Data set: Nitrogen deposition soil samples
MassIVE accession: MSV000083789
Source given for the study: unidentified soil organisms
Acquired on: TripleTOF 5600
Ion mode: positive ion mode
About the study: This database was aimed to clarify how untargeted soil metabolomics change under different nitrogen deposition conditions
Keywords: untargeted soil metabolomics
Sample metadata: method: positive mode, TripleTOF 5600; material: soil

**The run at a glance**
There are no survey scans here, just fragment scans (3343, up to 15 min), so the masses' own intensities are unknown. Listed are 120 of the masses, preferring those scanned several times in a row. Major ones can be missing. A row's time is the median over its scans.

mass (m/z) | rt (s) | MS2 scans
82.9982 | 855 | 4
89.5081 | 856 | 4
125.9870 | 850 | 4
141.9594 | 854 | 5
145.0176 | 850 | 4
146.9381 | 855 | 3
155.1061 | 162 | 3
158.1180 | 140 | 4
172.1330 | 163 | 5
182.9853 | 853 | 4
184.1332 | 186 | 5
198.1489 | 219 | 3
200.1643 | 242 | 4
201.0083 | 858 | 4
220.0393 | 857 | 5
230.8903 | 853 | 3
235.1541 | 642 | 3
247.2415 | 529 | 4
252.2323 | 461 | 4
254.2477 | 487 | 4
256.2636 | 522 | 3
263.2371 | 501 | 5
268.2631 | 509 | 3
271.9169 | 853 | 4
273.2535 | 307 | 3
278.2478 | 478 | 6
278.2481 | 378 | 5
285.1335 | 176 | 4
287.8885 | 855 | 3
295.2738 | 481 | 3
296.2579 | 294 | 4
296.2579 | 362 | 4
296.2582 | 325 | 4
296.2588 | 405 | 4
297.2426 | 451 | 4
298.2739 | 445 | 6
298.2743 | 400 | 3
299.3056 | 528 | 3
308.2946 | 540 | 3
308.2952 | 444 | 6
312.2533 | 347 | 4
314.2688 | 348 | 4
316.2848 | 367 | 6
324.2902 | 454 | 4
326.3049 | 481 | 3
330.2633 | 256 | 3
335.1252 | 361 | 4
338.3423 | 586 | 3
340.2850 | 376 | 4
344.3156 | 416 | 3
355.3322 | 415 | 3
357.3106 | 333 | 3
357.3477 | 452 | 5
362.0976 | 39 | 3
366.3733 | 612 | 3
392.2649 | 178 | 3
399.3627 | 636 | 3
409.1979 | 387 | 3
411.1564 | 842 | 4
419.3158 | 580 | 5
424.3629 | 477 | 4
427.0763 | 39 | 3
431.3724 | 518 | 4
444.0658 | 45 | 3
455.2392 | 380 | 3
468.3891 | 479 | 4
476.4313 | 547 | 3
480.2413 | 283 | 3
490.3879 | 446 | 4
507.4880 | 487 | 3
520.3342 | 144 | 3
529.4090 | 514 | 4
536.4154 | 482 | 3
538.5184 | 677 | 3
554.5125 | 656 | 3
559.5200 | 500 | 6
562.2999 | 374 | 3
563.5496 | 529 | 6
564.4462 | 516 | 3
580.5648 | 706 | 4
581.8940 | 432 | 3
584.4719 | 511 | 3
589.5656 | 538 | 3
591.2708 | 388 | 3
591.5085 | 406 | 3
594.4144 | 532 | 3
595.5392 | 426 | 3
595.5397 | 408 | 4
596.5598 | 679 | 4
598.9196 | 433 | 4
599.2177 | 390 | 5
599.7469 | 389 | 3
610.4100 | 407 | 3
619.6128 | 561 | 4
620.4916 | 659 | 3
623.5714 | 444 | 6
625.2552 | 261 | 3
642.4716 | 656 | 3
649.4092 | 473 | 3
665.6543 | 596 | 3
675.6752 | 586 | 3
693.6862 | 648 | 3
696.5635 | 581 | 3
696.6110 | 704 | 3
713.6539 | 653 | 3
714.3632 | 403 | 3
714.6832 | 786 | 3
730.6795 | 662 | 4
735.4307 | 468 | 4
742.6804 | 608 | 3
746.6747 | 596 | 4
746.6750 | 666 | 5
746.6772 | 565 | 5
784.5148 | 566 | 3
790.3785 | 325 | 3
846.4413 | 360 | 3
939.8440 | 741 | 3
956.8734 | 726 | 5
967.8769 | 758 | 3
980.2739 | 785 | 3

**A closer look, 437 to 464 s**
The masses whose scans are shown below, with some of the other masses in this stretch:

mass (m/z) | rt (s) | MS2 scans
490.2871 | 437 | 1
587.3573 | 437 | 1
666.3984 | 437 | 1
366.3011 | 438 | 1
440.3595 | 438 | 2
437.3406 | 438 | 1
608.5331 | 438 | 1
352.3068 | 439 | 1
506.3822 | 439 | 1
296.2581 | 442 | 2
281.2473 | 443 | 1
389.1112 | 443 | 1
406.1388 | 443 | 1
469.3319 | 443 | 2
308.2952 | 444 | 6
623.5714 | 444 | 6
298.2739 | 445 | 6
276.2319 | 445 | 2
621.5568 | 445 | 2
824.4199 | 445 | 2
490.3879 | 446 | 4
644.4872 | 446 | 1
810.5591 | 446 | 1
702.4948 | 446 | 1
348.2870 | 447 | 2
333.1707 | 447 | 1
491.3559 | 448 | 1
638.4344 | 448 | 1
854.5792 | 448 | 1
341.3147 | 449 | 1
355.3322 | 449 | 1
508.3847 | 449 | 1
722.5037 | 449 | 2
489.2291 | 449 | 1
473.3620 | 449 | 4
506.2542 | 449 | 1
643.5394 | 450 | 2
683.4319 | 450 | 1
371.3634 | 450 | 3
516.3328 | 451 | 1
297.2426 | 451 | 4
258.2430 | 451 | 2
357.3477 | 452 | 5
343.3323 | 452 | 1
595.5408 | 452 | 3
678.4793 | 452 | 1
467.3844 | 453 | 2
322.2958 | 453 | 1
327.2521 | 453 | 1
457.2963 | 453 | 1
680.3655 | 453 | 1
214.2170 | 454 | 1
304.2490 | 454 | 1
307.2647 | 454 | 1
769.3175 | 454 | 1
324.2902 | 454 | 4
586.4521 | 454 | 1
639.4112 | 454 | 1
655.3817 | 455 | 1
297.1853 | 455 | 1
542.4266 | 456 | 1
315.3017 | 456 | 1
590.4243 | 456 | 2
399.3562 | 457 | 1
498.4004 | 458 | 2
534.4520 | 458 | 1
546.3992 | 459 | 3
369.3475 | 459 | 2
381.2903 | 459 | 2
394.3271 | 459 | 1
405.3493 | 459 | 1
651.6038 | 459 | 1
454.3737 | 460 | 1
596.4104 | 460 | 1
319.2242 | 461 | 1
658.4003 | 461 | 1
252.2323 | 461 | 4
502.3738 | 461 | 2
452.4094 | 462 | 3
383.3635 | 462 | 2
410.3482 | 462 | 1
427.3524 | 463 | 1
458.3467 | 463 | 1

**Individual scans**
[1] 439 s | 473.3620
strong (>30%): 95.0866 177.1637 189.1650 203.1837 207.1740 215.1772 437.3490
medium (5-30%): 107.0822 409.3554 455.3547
Ion formula C30H49O4+; adduct and structure open. Much of the strong signal is not assigned to this ion.

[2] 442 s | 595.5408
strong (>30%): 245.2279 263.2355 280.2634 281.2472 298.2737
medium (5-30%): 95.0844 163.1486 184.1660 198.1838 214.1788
Ion formula C36H71N2O4+; adduct and structure open. (p = 0.99).
Assigned peaks: m/z 163.1486 C12H19+ | m/z 245.2279 C18H29+ | m/z 263.2355 C18H31O+ | m/z 280.2634 C18H34NO+ | m/z 281.2472 C18H33O2+ | m/z 298.2737 C18H36NO2+

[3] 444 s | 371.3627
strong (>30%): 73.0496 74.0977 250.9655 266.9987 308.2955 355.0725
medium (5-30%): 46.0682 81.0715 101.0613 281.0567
Likely siloxane background ion. (p = 0.95)

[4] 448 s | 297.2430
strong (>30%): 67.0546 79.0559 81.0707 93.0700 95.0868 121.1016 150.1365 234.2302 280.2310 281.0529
Ion formula C18H33O3+; adduct and structure open. Much of the strong signal is not assigned to this ion.

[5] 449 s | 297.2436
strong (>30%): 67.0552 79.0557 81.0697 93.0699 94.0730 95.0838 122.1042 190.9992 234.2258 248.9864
Ion formula C18H33O3+; adduct and structure open. Much of the strong signal is not assigned to this ion.

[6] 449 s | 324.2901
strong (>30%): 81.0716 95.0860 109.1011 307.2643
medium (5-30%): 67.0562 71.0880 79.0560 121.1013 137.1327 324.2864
Likely formula C20H34O2 ([M+NH4]+, ion C20H38NO2+). (p = 0.82).
Assigned peaks: m/z 95.0860 C7H11+ | m/z 109.1011 C8H13+ | m/z 121.1013 C9H13+ | m/z 137.1327 C10H17+ | m/z 307.2643 C20H35O2+ (NH3 lost) | m/z 324.2864 precursor

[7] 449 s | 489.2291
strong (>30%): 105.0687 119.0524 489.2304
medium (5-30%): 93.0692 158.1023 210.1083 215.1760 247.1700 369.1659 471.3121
Ion formula probably C30H33O6+. This ion alone may not settle the call.

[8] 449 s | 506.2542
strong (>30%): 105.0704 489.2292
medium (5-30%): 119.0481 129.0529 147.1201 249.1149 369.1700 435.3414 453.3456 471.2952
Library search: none. Tentative formulas, best first: C22H40N3O8S+ 0.14. Neutral losses: NH3 to 489.2292. Small ions: 105.0704 C8H9+.

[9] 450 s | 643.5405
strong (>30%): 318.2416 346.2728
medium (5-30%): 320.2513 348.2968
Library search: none. Tentative formulas, best first: C40H71N2O4+ 0.09.

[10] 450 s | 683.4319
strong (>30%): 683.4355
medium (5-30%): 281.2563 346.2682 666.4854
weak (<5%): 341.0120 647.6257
Ion formula C35H64NaO11+; adduct and structure open. This ion alone may not settle the call.

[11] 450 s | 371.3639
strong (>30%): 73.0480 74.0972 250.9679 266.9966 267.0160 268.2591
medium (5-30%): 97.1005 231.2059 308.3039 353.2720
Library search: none. No formula scored well. Small ions: 97.1005 C7H13+, 74.0972 C4H12N+.

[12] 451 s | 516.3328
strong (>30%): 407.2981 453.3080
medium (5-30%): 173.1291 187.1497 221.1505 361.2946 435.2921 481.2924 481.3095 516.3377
Ion formula probably C30H46NO6+. (p = 0.81).
Assigned peaks: m/z 361.2946 C20H41O5+ | m/z 435.2921 C29H39O3+ | m/z 453.3080 C25H43NO6+• | m/z 481.2924 C30H41O5+ (H2O + NH3 lost) | m/z 516.3377 precursor

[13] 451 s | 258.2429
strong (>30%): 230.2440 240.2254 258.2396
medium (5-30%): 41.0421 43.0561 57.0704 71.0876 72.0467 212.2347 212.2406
Ion formula C15H32NO2+; adduct and structure open. A better scan would help confirm this.

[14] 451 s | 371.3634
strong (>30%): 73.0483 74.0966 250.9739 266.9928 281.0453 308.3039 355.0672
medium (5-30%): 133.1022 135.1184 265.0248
Likely siloxane background ion. A better scan would help confirm this. (p = 0.93)

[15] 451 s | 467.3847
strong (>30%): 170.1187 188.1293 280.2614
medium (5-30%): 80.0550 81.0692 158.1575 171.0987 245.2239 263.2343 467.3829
Ion formula probably C27H51N2O4+. (p = 0.71).
Assigned peaks: m/z 81.0692 C6H9+ | m/z 170.1187 C9H16NO2+ | m/z 188.1293 C9H18NO3+ | m/z 245.2239 C13H29N2O2+ | m/z 263.2343 C13H31N2O3+ | m/z 467.3829 precursor

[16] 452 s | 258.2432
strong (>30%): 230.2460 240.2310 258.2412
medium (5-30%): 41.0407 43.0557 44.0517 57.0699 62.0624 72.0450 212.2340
Ion formula C15H32NO2+; adduct and structure open. A better scan would help confirm this.

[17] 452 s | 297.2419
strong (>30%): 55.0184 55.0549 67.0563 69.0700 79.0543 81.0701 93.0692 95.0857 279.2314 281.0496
Ion formula C18H33O3+; adduct and structure open. (p = 1.00).
Assigned peaks: m/z 55.0184 C3H3O+ | m/z 55.0549 C4H7+ | m/z 69.0700 C5H9+ | m/z 79.0543 C6H7+ | m/z 81.0701 C6H9+ | m/z 93.0692 C7H9+ | m/z 95.0857 C7H11+ | m/z 279.2314 C18H31O2+ (H2O lost)

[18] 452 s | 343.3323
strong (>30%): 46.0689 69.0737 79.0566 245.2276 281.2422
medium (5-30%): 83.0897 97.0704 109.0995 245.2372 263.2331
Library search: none. No formula scored well.

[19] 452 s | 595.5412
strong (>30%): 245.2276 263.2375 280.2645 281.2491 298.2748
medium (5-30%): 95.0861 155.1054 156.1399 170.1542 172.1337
Ion formula C36H71N2O4+; adduct and structure open. (p = 0.99).
Assigned peaks: m/z 95.0861 C7H11+ | m/z 170.1542 C10H20NO+ | m/z 172.1337 C9H18NO2+ | m/z 245.2276 C18H29+ | m/z 263.2375 C18H31O+ | m/z 280.2645 C18H34NO+ | m/z 281.2491 C18H33O2+ | m/z 298.2748 C18H36NO2+

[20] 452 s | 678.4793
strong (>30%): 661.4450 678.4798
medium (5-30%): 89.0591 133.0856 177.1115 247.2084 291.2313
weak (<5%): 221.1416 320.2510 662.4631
Likely formula C35H64O11 ([M+NH4]+, ion C35H68NO11+). (p = 0.96).
Candidates for C35H64O11 [M+NH4]+, with the chance of each: CCCCCCCCCc1ccc(OCCOCCOCCOCCOCCOCCOCCOCCOCCOCCO)cc1 (0.49) | CCCCCCCCCc1ccccc1OCCOCCOCCOCCOCCOCCOCCOCCOCCOCCO (0.09) | CCC(C)CCC(CC)c1ccc(OCCOCCOCCOCCOCCOCCOCCOCCOCCOCCO)cc1 (0.04) | CC(C)C(C)CC(C)(C)c1ccc(OCCOCCOCCOCCOCCOCCOCCOCCOCCOCCO)cc1 (0.04) | none of these (0.34)
Assigned peaks: m/z 89.0591 C4H9O2+ | m/z 133.0856 C6H13O3+ | m/z 177.1115 C8H17O4+ | m/z 221.1416 C13H19NO2+• | m/z 291.2313 C19H31O2+ | m/z 320.2510 C24H32+• | m/z 678.4798 precursor

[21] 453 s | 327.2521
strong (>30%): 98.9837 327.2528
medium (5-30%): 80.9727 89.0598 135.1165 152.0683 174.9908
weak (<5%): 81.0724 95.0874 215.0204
Ion formula probably C19H35O4+. The call may need more than this one scan.

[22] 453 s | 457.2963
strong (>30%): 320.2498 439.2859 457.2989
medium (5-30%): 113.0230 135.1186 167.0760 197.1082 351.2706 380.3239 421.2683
Ion formula probably C28H41O5+. (p = 0.64).
Assigned peaks: m/z 113.0230 C5H5O3+ | m/z 320.2498 C24H32+• | m/z 351.2706 C25H35O+ | m/z 439.2859 C28H39O4+ (H2O lost) | m/z 457.2989 precursor

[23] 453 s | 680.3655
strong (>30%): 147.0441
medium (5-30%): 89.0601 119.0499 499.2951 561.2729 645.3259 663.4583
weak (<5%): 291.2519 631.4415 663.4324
Ion formula probably C35H54NO12+. (p = 0.59).
Assigned peaks: m/z 89.0601 C4H9O2+ | m/z 119.0499 C8H7O+ | m/z 147.0441 C9H7O2+ | m/z 291.2519 C16H35O4+ | m/z 645.3259 C35H49O11+ (H2O + NH3 lost)

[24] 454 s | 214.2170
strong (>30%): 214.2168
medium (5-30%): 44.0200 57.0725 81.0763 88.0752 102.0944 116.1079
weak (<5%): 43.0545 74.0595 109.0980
Ion formula C13H28NO+; adduct and structure open. A better scan would help confirm this.

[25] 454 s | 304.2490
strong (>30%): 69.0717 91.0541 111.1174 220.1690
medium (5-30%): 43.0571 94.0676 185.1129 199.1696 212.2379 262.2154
Ion formula C16H34NO4+; adduct and structure open. (p = 0.99).
Assigned peaks: m/z 91.0541 C7H7+ | m/z 111.1174 C8H15+ | m/z 199.1696 C12H23O2+ | m/z 212.2379 C14H30N+ (C2H4O4 lost) | m/z 220.1690 C14H22NO+

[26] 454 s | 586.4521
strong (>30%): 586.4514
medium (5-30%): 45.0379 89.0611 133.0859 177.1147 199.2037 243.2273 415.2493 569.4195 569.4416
Ion formula probably C29H64NO10+. The call may need more than this one scan.

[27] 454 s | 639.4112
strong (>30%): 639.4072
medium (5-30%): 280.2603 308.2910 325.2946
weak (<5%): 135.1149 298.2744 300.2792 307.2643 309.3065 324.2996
Ion formula probably C33H60NaO10+. This ion alone may not settle the call.

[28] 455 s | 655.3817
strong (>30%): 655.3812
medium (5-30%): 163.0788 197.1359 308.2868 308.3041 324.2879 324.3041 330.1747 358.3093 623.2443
Ion formula C33H60KO10+; adduct and structure open. This ion alone may not settle the call.

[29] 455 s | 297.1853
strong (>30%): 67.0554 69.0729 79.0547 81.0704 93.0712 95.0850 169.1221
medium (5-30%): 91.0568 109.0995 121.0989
Ion formula probably C20H25O2+. The call may need more than this one scan.

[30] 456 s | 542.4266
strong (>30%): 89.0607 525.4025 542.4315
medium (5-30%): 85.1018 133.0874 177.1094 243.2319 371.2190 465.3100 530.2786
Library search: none. No formula scored well. Neutral losses: NH3 to 525.4025. Small ions: 89.0607 C4H9O2+, 85.1018 C6H13+. Possible markers: 89.0607 (polyethylene glycol unit).

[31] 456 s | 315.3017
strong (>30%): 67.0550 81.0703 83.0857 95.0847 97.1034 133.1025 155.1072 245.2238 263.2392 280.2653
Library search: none. Tentative formulas, best first: C18H39N2O2+ 0.10. Neutral losses: H2O + NH3 to 280.2653. Small ions: 83.0857 C6H11+, 81.0703 C6H9+, 67.0550 C5H7+.

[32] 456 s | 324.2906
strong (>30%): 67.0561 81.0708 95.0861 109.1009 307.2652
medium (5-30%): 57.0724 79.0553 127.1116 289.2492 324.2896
Ion formula C20H38NO2+; adduct and structure open. (p = 1.00).
Assigned peaks: m/z 79.0553 C6H7+ | m/z 81.0708 C6H9+ | m/z 95.0861 C7H11+ | m/z 109.1009 C8H13+ | m/z 127.1116 C8H15O+ | m/z 307.2652 C20H35O2+ (NH3 lost) | m/z 324.2896 precursor

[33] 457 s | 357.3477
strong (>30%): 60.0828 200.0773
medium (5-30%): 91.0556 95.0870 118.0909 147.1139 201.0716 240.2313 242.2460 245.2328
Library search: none. No formula scored well.

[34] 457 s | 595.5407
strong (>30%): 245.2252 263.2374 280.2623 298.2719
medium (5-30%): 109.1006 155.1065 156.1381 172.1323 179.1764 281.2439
Ion formula C36H71N2O4+; adduct and structure open. (p = 0.99).
Assigned peaks: m/z 109.1006 C8H13+ | m/z 155.1065 C9H15O2+ | m/z 156.1381 C9H18NO+ | m/z 172.1323 C9H18NO2+ | m/z 245.2252 C18H29+ | m/z 263.2374 C18H31O+ | m/z 280.2623 C18H34NO+

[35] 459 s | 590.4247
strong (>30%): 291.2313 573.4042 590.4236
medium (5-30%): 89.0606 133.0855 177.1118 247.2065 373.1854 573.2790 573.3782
Likely CCCCCCCCCc1ccc(OCCOCCOCCOCCOCCOCCOCCOCCO)cc1 (C31H56O9, [M+NH4]+). (p = 0.71).
Candidates for C31H56O9 [M+NH4]+, with the chance of each: CCCCCCCCCc1ccc(OCCOCCOCCOCCOCCOCCOCCOCCO)cc1 (0.71) | none of these (0.29)
Assigned peaks: m/z 247.2065 C17H27O+ (*CCOc1ccc(CCCCCCCCC)cc1) | m/z 291.2313 C19H31O2+ (*CCOCCOc1ccc(CCCCCCCCC)cc1) | m/z 573.4042 C31H57O9+ (NH3 lost) | m/z 590.4236 precursor

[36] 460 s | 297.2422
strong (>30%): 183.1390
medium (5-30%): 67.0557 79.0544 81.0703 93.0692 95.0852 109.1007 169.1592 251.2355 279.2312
Ion formula C18H33O3+; adduct and structure open. (p = 1.00).
Assigned peaks: m/z 79.0544 C6H7+ | m/z 81.0703 C6H9+ | m/z 93.0692 C7H9+ | m/z 95.0852 C7H11+ | m/z 109.1007 C8H13+ | m/z 169.1592 C11H21O+ | m/z 183.1390 C11H19O2+ | m/z 251.2355 C17H31O+ (CH2O2 lost) | m/z 279.2312 C18H31O2+ (H2O lost)

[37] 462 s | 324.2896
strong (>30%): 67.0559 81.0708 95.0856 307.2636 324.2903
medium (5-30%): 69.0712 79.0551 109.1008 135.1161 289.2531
Ion formula C20H38NO2+; adduct and structure open. (p = 1.00).
Assigned peaks: m/z 79.0551 C6H7+ | m/z 81.0708 C6H9+ | m/z 95.0856 C7H11+ | m/z 109.1008 C8H13+ | m/z 135.1161 C10H15+ | m/z 289.2531 C20H33O+ (H2O + NH3 lost) | m/z 307.2636 C20H35O2+ (NH3 lost) | m/z 324.2903 precursor

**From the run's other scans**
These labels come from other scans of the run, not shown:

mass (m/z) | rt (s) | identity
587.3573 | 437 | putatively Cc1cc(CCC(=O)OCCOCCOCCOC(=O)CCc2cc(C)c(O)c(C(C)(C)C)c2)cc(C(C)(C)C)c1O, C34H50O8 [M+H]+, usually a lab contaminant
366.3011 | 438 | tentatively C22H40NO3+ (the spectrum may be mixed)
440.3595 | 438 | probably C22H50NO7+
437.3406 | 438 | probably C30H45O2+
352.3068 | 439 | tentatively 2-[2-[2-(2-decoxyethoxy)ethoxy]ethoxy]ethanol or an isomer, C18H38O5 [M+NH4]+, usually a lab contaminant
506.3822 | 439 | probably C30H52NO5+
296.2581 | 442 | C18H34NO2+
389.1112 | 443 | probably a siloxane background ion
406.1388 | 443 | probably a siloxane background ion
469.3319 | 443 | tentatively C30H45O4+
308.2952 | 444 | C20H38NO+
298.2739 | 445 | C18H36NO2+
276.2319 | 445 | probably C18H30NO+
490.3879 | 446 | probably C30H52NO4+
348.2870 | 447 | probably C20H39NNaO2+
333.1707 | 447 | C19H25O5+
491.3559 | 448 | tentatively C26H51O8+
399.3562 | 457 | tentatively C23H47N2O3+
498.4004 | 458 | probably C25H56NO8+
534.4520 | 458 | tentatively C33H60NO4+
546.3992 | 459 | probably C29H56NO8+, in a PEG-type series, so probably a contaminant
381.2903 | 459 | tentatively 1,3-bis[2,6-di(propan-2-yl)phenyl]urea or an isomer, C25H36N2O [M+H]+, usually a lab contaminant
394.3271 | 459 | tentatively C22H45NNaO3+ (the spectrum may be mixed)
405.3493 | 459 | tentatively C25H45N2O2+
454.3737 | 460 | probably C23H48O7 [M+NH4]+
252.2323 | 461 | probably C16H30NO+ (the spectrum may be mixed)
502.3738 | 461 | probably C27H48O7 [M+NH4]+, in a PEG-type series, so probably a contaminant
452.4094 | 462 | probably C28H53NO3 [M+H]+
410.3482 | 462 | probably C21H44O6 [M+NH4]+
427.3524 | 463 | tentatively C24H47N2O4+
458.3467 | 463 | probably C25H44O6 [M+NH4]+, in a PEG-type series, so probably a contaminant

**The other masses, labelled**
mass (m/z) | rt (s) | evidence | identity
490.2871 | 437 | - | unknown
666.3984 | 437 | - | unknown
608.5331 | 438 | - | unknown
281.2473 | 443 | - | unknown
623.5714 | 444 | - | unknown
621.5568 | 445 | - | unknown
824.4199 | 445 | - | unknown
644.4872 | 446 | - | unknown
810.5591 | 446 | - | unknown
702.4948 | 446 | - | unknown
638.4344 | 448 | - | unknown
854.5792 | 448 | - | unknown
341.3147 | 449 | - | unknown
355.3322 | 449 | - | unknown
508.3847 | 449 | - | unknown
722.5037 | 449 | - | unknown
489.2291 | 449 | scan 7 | tentatively C30H33O6+
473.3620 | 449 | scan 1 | probably C30H49O4+ (the spectrum may be mixed)
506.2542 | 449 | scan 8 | unknown
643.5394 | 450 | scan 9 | unknown
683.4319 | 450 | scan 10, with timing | probably [M+Na]+ of the molecule that gives 678.4793 (C35H64O11)
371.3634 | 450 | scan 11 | unknown
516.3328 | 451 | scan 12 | tentatively C30H46NO6+
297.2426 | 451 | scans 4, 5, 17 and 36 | probably C18H33O3+ (the spectrum may be mixed)
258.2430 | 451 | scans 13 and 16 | probably C15H32NO2+
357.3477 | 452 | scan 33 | unknown
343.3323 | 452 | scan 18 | unknown
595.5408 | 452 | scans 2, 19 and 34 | C36H71N2O4+
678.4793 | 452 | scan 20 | probably C35H64O11 [M+NH4]+
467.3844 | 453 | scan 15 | tentatively C27H51N2O4+
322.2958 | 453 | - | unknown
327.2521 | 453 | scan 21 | tentatively C19H35O4+
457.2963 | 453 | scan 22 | tentatively C28H41O5+
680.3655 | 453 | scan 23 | tentatively C35H54NO12+
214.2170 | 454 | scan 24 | probably C13H28NO+
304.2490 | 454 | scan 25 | C16H34NO4+
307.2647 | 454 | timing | probably [M+H]+ of the molecule that gives 324.2902 (C20H34O2)
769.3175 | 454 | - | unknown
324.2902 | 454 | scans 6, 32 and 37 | probably C20H34O2 [M+NH4]+
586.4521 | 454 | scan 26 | tentatively C29H64NO10+
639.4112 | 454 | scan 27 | tentatively C33H60NaO10+
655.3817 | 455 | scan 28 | probably C33H60KO10+
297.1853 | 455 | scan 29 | tentatively C20H25O2+
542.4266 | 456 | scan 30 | unknown
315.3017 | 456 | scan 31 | unknown
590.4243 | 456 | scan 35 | likely CCCCCCCCCc1ccc(OCCOCCOCCOCCOCCOCCOCCOCCO)cc1, C31H56O9 [M+NH4]+, usually a lab contaminant
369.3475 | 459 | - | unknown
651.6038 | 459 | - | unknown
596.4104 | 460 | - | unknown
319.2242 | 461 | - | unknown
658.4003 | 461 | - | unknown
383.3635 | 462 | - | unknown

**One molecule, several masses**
- At 452 s, 2 masses probably come from one molecule, C35H64O11: 678.4793 [M+NH4]+ and 683.4319 [M+Na]+.
- At 454 s, 2 masses probably come from one molecule, C20H34O2: 324.2902 [M+NH4]+ and 307.2647 [M+H]+.